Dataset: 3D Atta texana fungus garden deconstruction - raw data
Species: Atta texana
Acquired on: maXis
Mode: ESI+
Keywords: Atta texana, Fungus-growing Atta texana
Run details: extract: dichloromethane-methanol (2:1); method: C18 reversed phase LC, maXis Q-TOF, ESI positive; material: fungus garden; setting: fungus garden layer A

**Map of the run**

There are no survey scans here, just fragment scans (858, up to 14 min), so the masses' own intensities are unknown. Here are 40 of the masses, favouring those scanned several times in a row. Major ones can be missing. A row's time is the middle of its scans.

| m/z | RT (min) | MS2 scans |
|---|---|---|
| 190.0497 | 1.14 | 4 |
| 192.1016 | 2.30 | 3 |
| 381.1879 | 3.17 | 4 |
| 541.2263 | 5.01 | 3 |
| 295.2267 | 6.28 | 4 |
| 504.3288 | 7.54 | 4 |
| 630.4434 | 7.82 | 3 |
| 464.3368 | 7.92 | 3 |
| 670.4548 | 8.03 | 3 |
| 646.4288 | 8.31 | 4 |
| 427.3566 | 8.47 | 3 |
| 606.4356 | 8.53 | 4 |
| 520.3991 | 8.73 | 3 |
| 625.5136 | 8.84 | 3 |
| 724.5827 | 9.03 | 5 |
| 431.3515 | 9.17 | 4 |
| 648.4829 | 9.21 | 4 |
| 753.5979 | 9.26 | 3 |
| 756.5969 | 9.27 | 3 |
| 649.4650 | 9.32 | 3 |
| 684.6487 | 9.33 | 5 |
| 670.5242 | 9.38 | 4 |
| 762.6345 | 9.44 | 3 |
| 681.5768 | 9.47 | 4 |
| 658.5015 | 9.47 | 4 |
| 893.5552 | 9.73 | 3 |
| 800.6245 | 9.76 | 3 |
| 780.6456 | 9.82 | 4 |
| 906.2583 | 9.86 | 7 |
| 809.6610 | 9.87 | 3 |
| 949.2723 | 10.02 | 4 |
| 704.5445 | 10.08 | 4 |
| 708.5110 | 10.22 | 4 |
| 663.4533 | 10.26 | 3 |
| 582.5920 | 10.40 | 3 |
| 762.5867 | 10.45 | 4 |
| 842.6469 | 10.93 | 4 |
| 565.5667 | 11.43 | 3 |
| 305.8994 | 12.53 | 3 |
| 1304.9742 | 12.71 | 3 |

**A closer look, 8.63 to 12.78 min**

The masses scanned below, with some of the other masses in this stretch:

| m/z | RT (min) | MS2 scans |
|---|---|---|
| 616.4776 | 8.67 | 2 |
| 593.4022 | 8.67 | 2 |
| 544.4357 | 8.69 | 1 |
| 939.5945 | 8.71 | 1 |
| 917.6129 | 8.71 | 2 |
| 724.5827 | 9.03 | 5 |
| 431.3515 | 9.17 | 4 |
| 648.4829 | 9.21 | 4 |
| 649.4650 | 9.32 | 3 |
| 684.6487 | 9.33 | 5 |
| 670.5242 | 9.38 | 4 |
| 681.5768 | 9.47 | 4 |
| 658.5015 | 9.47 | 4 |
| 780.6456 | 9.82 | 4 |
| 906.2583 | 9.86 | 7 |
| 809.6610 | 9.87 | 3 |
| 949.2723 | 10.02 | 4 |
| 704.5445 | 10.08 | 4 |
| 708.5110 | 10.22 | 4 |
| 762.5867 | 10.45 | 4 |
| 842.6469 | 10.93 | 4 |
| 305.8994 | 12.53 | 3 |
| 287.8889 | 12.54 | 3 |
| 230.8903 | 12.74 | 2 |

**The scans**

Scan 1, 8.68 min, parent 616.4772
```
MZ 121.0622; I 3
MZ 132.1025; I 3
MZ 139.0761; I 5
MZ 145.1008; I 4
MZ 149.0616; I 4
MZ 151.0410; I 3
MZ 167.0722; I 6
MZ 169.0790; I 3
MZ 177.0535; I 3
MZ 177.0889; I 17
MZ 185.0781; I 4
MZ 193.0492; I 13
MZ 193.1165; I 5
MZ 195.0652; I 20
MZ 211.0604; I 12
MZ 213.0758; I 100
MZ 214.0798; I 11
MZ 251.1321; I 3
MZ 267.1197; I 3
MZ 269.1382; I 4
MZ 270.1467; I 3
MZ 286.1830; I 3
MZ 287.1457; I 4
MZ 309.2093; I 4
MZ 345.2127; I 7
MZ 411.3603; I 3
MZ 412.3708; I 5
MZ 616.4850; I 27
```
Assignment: Likely siloxane background ion. This scan alone may not settle the call.

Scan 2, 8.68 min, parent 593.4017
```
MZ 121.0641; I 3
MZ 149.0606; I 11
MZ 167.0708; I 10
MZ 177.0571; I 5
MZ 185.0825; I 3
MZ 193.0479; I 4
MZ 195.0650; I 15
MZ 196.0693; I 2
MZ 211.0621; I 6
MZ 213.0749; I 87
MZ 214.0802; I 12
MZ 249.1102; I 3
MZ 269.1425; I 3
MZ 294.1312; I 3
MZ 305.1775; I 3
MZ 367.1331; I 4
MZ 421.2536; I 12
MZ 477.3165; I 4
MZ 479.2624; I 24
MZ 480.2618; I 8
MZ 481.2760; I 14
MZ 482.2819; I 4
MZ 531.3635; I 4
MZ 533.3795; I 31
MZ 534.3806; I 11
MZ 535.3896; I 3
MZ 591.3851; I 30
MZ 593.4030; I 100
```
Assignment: Tentatively tris(2-ethylhexyl) 2-acetyloxypropane-1,2,3-tricarboxylate, CCCCC(CC)COC(=O)CC(CC(=O)OCC(CC)CCCC)(OC(C)=O)C(=O)OCC(CC)CCCC (C32H58O8, [M+Na]+).
Peak formulas, by exact mass: m/z 167.0708 C9H11O3+ | m/z 193.0479 C8H10NaO4+ | m/z 195.0650 C10H11O4+ | m/z 213.0749 C10H13O5+ | m/z 421.2536 C22H38NaO6+ loss of C10H20O2 | m/z 477.3165 C26H46NaO6+ loss of C6H12O2 | m/z 479.2624 C24H40NaO8+ loss of C8H18 | m/z 481.2760 C24H42NaO8+ loss of C8H16 | m/z 531.3635 C30H52NaO6+ loss of C2H6O2 | m/z 533.3795 C30H54NaO6+ loss of C2H4O2 | m/z 593.4030 C32H58NaO8+ (precursor)
Chance of each structure for C32H58O8 [M+Na]+: tris(2-ethylhexyl) 2-acetyloxypropane-1,2,3-tricarboxylate, CCCCC(CC)COC(=O)CC(CC(=O)OCC(CC)CCCC)(OC(C)=O)C(=O)OCC(CC)CCCC (0.57) | CC(=O)OC(CC(=O)OCCCCCC(C)C)(CC(=O)OCCCCCC(C)C)C(=O)OCCCCCC(C)C (0.06) | something else (0.37)

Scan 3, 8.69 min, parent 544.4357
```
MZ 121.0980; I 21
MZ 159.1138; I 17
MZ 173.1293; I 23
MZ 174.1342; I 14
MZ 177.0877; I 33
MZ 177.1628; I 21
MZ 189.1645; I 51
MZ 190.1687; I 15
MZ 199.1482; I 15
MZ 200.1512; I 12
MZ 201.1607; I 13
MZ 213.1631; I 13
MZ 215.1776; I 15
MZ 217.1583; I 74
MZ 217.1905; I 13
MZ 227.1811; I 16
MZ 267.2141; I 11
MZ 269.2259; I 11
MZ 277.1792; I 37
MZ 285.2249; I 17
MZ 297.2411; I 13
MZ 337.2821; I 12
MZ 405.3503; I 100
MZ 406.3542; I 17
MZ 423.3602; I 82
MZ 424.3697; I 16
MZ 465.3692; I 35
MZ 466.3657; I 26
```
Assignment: Best ion formula, uncertain: C34H58NO4+. This scan alone may not settle the call.

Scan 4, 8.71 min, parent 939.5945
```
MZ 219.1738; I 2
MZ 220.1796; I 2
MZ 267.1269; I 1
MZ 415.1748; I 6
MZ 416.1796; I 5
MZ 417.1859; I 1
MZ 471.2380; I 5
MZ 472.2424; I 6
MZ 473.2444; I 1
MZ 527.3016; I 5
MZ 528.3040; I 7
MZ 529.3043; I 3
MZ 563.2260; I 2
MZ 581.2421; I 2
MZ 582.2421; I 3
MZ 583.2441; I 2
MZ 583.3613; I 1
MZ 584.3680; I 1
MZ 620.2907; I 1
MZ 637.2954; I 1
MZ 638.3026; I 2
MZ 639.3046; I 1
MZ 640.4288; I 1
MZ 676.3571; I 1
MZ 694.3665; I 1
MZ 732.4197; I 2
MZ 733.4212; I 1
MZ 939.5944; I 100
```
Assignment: Best ion formula, uncertain: C56H84NaO10+.
Peak formulas, by exact mass: m/z 219.1738 C15H23O+ | m/z 415.1748 C23H27O7+ | m/z 416.1796 C21H29NaO7+• | m/z 471.2380 C27H35O7+ | m/z 472.2424 C25H37NaO7+• | m/z 527.3016 C31H43O7+ | m/z 528.3040 C29H45NaO7+• | m/z 582.2421 C30H39NaO10+• | m/z 637.2954 C34H46NaO10+ | m/z 638.3026 C34H47NaO10+• | m/z 640.4288 C37H61NaO7+• | m/z 694.3665 C38H55NaO10+• | m/z 939.5944 C56H84NaO10+ (precursor)
Chance of each structure for C56H84O10 [M+Na]+: CC(C)(C)c1cc(CCC(=O)OCC(CO)(COC(=O)CCc2cc(C(C)(C)C)c(O)c(C(C)(C)C)c2)COC(=O)CCc2cc(C(C)(C)C)c(O)c(C(C)(C)C)c2)cc(C(C)(C)C)c1O (0.38) | something else (0.62)

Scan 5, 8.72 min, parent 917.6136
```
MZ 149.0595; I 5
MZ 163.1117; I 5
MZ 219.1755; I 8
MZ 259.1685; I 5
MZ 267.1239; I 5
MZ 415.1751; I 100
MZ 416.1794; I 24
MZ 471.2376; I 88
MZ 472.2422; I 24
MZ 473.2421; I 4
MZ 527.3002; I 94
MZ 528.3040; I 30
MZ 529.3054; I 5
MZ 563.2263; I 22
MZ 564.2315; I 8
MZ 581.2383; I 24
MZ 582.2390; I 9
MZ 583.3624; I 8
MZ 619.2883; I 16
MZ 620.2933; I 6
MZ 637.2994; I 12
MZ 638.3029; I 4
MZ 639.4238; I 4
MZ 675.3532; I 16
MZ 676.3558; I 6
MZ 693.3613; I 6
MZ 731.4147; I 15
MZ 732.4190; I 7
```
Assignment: Tentatively CC(C)(C)c1cc(CCC(=O)OCC(CO)(COC(=O)CCc2cc(C(C)(C)C)c(O)c(C(C)(C)C)c2)COC(=O)CCc2cc(C(C)(C)C)c(O)c(C(C)(C)C)c2)cc(C(C)(C)C)c1O (C56H84O10, [M+H]+). This scan alone may not settle the call.
Peak formulas, by exact mass: m/z 149.0595 C9H9O2+ | m/z 163.1117 C11H15O+ | m/z 259.1685 C17H23O2+ | m/z 415.1751 C23H27O7+ | m/z 471.2376 C27H35O7+ | m/z 527.3002 C31H43O7+ | m/z 563.2263 C32H35O9+ | m/z 581.2383 C32H37O10+ | m/z 583.3624 C35H51O7+ | m/z 619.2883 C36H43O9+ | m/z 637.2994 C36H45O10+ | m/z 639.4238 C39H59O7+ | m/z 675.3532 C40H51O9+ | m/z 693.3613 C40H53O10+ | m/z 731.4147 C44H59O9+ loss of C12H26O
Chance of each structure for C56H84O10 [M+H]+: CC(C)(C)c1cc(CCC(=O)OCC(CO)(COC(=O)CCc2cc(C(C)(C)C)c(O)c(C(C)(C)C)c2)COC(=O)CCc2cc(C(C)(C)C)c(O)c(C(C)(C)C)c2)cc(C(C)(C)C)c1O (0.68) | something else (0.32)

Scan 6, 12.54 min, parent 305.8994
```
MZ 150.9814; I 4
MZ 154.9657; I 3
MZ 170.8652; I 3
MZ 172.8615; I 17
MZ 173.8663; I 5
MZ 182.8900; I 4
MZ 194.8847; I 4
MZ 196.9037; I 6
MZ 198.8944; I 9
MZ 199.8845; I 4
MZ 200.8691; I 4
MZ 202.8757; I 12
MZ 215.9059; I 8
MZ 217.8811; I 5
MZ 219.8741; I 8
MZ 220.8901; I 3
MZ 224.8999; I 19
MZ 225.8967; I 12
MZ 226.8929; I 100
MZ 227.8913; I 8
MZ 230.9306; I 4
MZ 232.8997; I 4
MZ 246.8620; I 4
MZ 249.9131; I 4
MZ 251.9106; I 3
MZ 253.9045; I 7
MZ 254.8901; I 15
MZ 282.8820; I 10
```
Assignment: Likely inorganic or metal-containing ion.

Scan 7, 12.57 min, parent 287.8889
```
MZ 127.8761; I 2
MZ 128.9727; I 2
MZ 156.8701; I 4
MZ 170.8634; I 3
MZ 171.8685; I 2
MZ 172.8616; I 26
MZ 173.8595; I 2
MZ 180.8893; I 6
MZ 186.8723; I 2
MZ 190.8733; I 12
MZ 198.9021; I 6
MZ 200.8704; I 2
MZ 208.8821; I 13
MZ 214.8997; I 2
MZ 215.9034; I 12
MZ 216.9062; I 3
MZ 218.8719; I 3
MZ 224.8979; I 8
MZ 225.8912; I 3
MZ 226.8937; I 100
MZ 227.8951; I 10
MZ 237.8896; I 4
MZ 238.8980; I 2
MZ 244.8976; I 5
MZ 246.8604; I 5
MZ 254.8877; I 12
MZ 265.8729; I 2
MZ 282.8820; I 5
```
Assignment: Likely inorganic or metal-containing ion.

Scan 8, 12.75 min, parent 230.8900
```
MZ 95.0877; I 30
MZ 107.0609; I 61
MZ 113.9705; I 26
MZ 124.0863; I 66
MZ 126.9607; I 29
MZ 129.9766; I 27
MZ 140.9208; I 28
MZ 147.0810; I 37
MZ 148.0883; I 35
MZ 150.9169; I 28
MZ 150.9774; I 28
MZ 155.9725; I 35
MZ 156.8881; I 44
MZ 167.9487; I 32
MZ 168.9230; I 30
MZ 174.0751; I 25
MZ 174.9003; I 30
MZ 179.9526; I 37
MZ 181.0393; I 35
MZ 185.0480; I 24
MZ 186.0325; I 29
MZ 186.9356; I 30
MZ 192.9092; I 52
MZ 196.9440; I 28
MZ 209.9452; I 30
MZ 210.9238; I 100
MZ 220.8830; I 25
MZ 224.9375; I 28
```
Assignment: Best ion formula, uncertain: C4HBrNaO5+.

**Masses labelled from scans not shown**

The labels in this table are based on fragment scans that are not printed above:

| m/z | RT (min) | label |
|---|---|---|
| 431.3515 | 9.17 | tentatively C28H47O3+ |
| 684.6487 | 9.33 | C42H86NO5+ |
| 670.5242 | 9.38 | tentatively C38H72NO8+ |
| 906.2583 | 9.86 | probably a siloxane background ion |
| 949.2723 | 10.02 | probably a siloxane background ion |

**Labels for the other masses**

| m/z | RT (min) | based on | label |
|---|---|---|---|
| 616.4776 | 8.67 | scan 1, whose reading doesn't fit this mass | unknown |
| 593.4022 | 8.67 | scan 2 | tentatively tris(2-ethylhexyl) 2-acetyloxypropane-1,2,3-tricarboxylate, C32H58O8 [M+Na]+, usually a lab contaminant |
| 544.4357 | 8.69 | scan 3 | tentatively C34H58NO4+ |
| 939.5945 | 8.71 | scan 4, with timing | probably [M+Na]+ of the molecule that gives 917.6129 (C56H84O10), usually a lab contaminant |
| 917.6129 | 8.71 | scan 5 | tentatively CC(C)(C)c1cc(CCC(=O)OCC(CO)(COC(=O)CCc2cc(C(C)(C)C)c(O)c(C(C)(C)C)c2)COC(=O)CCc2cc(C(C)(C)C)c(O)c(C(C)(C)C)c2)cc(C(C)(C)C)c1O, C56H84O10 [M+H]+, usually a lab contaminant |
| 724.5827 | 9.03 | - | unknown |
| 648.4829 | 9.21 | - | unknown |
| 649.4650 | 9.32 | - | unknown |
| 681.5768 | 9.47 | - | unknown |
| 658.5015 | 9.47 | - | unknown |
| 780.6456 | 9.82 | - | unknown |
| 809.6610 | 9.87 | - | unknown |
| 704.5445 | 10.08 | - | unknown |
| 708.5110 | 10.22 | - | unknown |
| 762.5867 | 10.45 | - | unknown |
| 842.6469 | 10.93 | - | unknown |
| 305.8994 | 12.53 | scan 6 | probably an inorganic or metal-containing ion |
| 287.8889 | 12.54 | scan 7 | probably an inorganic or metal-containing ion |
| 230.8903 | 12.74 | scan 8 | tentatively C4HBrNaO5+ |

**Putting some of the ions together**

- At 8.71 min, 2 masses probably come from one molecule, tentatively CC(C)(C)c1cc(CCC(=O)OCC(CO)(COC(=O)CCc2cc(C(C)(C)C)c(O)c(C(C)(C)C)c2)COC(=O)CCc2cc(C(C)(C)C)c(O)c(C(C)(C)C)c2)cc(C(C)(C)C)c1O (C56H84O10), usually a lab contaminant: 917.6129 [M+H]+ and 939.5945 [M+Na]+.